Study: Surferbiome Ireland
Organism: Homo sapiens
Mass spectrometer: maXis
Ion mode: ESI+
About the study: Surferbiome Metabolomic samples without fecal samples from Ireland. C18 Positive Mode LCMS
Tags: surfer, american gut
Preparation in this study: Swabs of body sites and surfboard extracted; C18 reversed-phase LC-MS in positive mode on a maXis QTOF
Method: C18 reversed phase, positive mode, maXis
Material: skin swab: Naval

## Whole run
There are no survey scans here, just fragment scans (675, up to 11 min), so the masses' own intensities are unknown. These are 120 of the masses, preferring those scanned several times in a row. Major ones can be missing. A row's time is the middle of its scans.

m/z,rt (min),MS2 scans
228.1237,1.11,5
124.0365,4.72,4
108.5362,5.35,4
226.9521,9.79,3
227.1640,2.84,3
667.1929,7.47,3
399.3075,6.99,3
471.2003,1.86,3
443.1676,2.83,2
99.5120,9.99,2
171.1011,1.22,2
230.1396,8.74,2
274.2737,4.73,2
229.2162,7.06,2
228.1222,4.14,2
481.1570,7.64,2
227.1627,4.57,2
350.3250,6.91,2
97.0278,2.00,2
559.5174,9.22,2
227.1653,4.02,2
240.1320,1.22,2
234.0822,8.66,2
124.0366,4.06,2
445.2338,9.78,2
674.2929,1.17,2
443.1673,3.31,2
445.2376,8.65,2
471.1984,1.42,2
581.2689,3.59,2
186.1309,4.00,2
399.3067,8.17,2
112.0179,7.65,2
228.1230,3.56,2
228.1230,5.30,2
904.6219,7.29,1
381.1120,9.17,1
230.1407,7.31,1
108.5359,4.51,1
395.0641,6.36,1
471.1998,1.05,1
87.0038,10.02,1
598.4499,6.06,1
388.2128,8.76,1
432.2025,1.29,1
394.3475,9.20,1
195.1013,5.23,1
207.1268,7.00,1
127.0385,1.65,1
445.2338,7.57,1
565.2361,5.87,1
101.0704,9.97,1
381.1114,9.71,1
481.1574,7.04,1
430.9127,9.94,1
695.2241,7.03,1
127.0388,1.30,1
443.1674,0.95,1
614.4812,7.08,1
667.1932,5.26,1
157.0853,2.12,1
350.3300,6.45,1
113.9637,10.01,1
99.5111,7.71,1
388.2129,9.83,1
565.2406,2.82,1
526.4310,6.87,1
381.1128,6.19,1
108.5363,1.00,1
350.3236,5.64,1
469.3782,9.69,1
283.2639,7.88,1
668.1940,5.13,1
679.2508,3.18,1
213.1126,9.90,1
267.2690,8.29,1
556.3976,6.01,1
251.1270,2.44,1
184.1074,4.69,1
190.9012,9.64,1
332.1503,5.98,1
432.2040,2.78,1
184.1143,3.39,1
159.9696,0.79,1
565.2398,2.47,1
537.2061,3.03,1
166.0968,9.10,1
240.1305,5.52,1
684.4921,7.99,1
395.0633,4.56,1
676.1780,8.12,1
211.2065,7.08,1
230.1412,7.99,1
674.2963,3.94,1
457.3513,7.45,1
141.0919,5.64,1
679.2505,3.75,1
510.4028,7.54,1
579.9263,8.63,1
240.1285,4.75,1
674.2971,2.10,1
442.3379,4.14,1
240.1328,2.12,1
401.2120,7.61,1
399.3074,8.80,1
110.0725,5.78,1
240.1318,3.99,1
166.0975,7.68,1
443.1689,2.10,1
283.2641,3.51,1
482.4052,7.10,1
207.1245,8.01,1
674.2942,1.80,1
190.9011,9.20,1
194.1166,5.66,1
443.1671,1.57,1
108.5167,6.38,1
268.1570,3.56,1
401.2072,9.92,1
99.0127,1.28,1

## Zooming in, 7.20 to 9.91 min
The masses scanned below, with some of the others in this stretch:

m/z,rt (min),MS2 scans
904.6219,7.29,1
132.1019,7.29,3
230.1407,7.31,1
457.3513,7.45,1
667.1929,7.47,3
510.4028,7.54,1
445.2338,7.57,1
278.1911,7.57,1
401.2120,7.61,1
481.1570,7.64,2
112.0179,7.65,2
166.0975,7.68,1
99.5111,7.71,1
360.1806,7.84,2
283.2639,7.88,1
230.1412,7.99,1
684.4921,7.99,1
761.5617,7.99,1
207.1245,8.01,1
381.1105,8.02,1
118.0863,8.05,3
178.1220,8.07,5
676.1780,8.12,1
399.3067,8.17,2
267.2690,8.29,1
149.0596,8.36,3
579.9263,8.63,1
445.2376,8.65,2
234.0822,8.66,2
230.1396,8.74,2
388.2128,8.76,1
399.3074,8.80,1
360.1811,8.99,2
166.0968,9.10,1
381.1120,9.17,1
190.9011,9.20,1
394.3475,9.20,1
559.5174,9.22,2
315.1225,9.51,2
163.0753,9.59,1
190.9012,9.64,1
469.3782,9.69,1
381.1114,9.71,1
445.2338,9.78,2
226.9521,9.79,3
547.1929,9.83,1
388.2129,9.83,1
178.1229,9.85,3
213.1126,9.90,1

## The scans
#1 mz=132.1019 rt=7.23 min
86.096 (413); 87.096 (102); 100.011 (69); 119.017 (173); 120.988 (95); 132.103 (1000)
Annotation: Ion C6H14NO2+, likely [M+H]+ of C6H13NO2; structure open.

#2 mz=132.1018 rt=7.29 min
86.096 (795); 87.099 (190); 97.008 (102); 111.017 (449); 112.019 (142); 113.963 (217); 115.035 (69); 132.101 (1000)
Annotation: The ion is C6H14NO2+. This scan alone may not settle the call.

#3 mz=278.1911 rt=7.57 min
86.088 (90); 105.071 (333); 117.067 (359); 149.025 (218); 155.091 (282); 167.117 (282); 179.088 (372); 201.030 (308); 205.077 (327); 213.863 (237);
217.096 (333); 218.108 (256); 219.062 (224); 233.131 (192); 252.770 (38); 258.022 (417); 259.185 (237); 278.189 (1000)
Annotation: Best ion formula, uncertain: C20H24N+. Some main peaks are unassigned, so the spectrum may be mixed.

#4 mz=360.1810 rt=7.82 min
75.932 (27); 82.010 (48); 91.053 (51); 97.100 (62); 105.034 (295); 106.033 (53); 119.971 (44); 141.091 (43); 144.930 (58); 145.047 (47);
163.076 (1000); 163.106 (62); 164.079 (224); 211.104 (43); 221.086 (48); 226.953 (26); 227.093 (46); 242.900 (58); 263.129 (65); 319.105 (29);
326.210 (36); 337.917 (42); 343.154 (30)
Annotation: The ion is C20H26NO5+. This scan alone may not settle the call. Estimated probability 0.96.
Peak formulas, by exact mass: 97.100 C7H13+; 105.034 C7H5O+; 141.091 C8H13O2+; 163.076 C10H11O2+; 263.129 C15H19O4+ (C5H7NO lost)

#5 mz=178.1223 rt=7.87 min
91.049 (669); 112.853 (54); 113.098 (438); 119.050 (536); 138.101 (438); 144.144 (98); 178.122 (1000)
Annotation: Best ion formula, uncertain: C11H16NO+.

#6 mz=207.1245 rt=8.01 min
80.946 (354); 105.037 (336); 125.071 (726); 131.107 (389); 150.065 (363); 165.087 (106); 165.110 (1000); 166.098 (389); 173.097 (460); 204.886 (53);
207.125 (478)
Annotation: Best ion formula, uncertain: C10H15N4O+. This ion alone may not settle the call.

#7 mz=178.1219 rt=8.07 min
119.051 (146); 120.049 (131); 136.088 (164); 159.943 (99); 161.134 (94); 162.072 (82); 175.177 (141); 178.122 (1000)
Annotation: Best ion formula, uncertain: C11H16NO+. This scan alone may not settle the call.

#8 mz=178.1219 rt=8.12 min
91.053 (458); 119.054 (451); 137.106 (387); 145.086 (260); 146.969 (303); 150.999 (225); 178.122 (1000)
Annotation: The ion is C11H16NO+. This scan alone may not settle the call.

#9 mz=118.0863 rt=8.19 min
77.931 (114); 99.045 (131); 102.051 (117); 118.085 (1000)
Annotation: Best ion formula, uncertain: C5H12NO2+.

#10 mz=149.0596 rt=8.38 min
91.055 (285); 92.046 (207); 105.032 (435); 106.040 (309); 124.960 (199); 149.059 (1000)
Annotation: Ion C9H9O2+, likely [M+H]+ of C9H8O2; structure open.

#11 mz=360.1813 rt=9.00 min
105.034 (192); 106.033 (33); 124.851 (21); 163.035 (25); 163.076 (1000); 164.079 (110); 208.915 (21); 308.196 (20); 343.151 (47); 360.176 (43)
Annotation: Tentatively Di(propylene glycol) dibenzoate, CC(COCC(C)OC(=O)c1ccccc1)OC(=O)c1ccccc1 (C20H22O5, [M+NH4]+). Estimated probability 0.56. Likely class: Benzene and substituted derivatives. This scan alone may not settle the call.
Peak formulas, by exact mass: 105.034 C7H5O+; 163.076 C10H11O2+; 360.176 C20H26NO5+ (precursor)
Possible structures for C20H22O5 [M+NH4]+ (probability): Di(propylene glycol) dibenzoate, CC(COCC(C)OC(=O)c1ccccc1)OC(=O)c1ccccc1: 56%; 2-(2-benzoyloxypropoxy)propyl benzoate, CC(COC(=O)c1ccccc1)OCC(C)OC(=O)c1ccccc1: 10%; 2-(1-benzoyloxypropan-2-yloxy)propyl benzoate, CC(COC(=O)c1ccccc1)OC(C)COC(=O)c1ccccc1: 5%; 3-(3-benzoyloxypropoxy)propyl benzoate, O=C(OCCCOCCCOC(=O)c1ccccc1)c1ccccc1: 4%; not listed: 25%

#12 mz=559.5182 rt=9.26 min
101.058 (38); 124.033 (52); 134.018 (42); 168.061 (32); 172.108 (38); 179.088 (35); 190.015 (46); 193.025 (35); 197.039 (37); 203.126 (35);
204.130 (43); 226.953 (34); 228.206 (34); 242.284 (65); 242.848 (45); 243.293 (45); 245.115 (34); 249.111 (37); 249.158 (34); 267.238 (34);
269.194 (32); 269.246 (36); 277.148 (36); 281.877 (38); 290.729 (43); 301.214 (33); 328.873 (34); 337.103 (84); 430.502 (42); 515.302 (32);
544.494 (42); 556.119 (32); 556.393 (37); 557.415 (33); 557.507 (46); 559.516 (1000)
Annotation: The ion is C34H68N2NaO2+. This ion alone may not settle the call.

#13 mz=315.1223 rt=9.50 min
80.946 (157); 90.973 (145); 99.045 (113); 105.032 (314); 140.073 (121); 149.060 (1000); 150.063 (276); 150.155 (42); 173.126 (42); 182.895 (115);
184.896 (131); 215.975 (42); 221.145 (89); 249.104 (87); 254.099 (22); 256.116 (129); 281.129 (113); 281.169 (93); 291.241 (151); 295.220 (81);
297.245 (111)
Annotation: Likely Diethylene glycol dibenzoate, O=C(OCCOCCOC(=O)c1ccccc1)c1ccccc1 (C18H18O5, [M+H]+).

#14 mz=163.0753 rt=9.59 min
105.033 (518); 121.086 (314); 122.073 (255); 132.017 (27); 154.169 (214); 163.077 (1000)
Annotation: The ion is C10H11O2+. Possibly formed in the source. Estimated probability 0.99.
Peak formulas, by exact mass: 105.033 C7H5O+ (C3H6O lost); 122.073 C8H10O+•; 163.077 C10H11O2+ (precursor)

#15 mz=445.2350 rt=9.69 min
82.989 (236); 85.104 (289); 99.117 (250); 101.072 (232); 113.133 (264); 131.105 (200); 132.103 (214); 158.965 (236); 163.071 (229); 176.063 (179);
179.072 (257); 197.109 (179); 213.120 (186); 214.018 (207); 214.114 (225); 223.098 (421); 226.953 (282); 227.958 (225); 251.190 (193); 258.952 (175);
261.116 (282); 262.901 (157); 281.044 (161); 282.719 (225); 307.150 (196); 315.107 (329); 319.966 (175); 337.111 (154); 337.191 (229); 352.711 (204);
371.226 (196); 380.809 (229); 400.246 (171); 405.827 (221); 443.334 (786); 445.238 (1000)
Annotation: Fragments with one fitting formula: 132.103 C6H14NO2+, 113.133 C8H17+, 99.117 C7H15+.

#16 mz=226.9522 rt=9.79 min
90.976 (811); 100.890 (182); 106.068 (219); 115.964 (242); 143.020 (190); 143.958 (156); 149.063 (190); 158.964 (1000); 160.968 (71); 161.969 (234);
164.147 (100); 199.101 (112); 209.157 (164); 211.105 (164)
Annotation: Likely salt cluster ion. This scan alone may not settle the call. Estimated probability 0.73.

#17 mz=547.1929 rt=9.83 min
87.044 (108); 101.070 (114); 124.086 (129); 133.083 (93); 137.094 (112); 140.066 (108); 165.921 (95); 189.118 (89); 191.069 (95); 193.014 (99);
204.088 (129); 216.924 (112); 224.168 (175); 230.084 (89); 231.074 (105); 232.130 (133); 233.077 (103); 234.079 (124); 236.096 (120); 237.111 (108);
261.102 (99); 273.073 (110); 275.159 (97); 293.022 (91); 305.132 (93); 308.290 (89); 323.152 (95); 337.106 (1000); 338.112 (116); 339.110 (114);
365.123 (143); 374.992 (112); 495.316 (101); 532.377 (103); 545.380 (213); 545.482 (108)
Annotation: Fragments with one fitting formula: 124.086 C6H10N3+, 87.044 C4H7O2+.

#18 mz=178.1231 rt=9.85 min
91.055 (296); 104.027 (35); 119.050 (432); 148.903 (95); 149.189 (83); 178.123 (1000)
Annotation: The ion is C11H16NO+. Estimated probability 1.00.
Peak formulas, by exact mass: 91.055 C7H7+ (C4H9NO lost); 119.050 C8H7O+ (C3H9N lost); 178.123 C11H16NO+ (precursor)

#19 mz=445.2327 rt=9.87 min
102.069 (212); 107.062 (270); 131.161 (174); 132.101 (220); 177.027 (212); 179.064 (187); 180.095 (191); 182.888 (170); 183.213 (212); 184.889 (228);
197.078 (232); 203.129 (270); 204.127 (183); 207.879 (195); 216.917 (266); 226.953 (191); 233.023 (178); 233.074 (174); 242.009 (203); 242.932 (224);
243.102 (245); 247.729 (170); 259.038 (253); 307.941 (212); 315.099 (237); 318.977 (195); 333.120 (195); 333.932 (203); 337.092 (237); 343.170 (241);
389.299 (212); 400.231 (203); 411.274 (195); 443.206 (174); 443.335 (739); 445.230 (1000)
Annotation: Best ion formula, uncertain: C20H39NaO7P+. This spectrum alone may not be enough to confirm it.

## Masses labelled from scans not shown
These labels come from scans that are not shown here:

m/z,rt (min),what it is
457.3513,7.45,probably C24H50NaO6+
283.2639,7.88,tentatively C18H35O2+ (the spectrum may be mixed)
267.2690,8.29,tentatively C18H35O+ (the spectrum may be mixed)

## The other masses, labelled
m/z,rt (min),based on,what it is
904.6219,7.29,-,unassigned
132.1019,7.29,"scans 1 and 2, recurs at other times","probably C6H13NO2 [M+H]+ (perhaps background, or a peak's tail)"
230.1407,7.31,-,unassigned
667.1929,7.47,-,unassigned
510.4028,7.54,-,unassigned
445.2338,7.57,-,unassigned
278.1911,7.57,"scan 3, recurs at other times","tentatively C20H24N+ (the spectrum may be mixed) (perhaps background, or a peak's tail)"
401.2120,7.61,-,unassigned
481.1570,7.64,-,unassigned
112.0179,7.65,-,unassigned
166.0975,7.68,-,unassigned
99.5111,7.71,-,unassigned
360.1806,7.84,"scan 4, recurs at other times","probably C20H26NO5+ (perhaps background, or a peak's tail)"
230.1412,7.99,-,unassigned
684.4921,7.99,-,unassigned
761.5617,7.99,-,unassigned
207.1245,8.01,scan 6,tentatively C10H15N4O+
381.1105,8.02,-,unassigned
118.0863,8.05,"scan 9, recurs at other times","tentatively C5H12NO2+ (perhaps background, or a peak's tail)"
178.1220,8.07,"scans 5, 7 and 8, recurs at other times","tentatively C11H16NO+ (perhaps background, or a peak's tail)"
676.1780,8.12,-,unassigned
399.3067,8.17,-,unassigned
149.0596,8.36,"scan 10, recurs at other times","probably C9H8O2 [M+H]+ (perhaps background, or a peak's tail)"
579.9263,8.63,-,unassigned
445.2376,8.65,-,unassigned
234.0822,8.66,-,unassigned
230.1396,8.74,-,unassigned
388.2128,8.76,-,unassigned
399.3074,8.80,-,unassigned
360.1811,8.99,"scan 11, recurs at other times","tentatively Di(propylene glycol) dibenzoate, C20H22O5 [M+NH4]+, usually a lab contaminant (perhaps background, or a peak's tail)"
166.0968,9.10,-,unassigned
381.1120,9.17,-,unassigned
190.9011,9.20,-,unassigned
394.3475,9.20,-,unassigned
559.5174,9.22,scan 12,probably C34H68N2NaO2+
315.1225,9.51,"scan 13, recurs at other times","likely Diethylene glycol dibenzoate, C18H18O5 [M+H]+, usually a lab contaminant (perhaps background, or a peak's tail)"
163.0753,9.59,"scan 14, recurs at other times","C10H11O2+ (perhaps background, or a peak's tail)"
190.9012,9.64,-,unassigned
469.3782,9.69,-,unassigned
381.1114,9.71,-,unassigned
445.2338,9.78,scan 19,tentatively C20H39NaO7P+
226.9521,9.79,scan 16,probably a salt cluster ion
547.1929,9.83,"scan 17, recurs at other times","unassigned (perhaps background, or a peak's tail)"
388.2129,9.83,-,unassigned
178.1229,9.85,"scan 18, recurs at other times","C11H16NO+ (perhaps background, or a peak's tail)"
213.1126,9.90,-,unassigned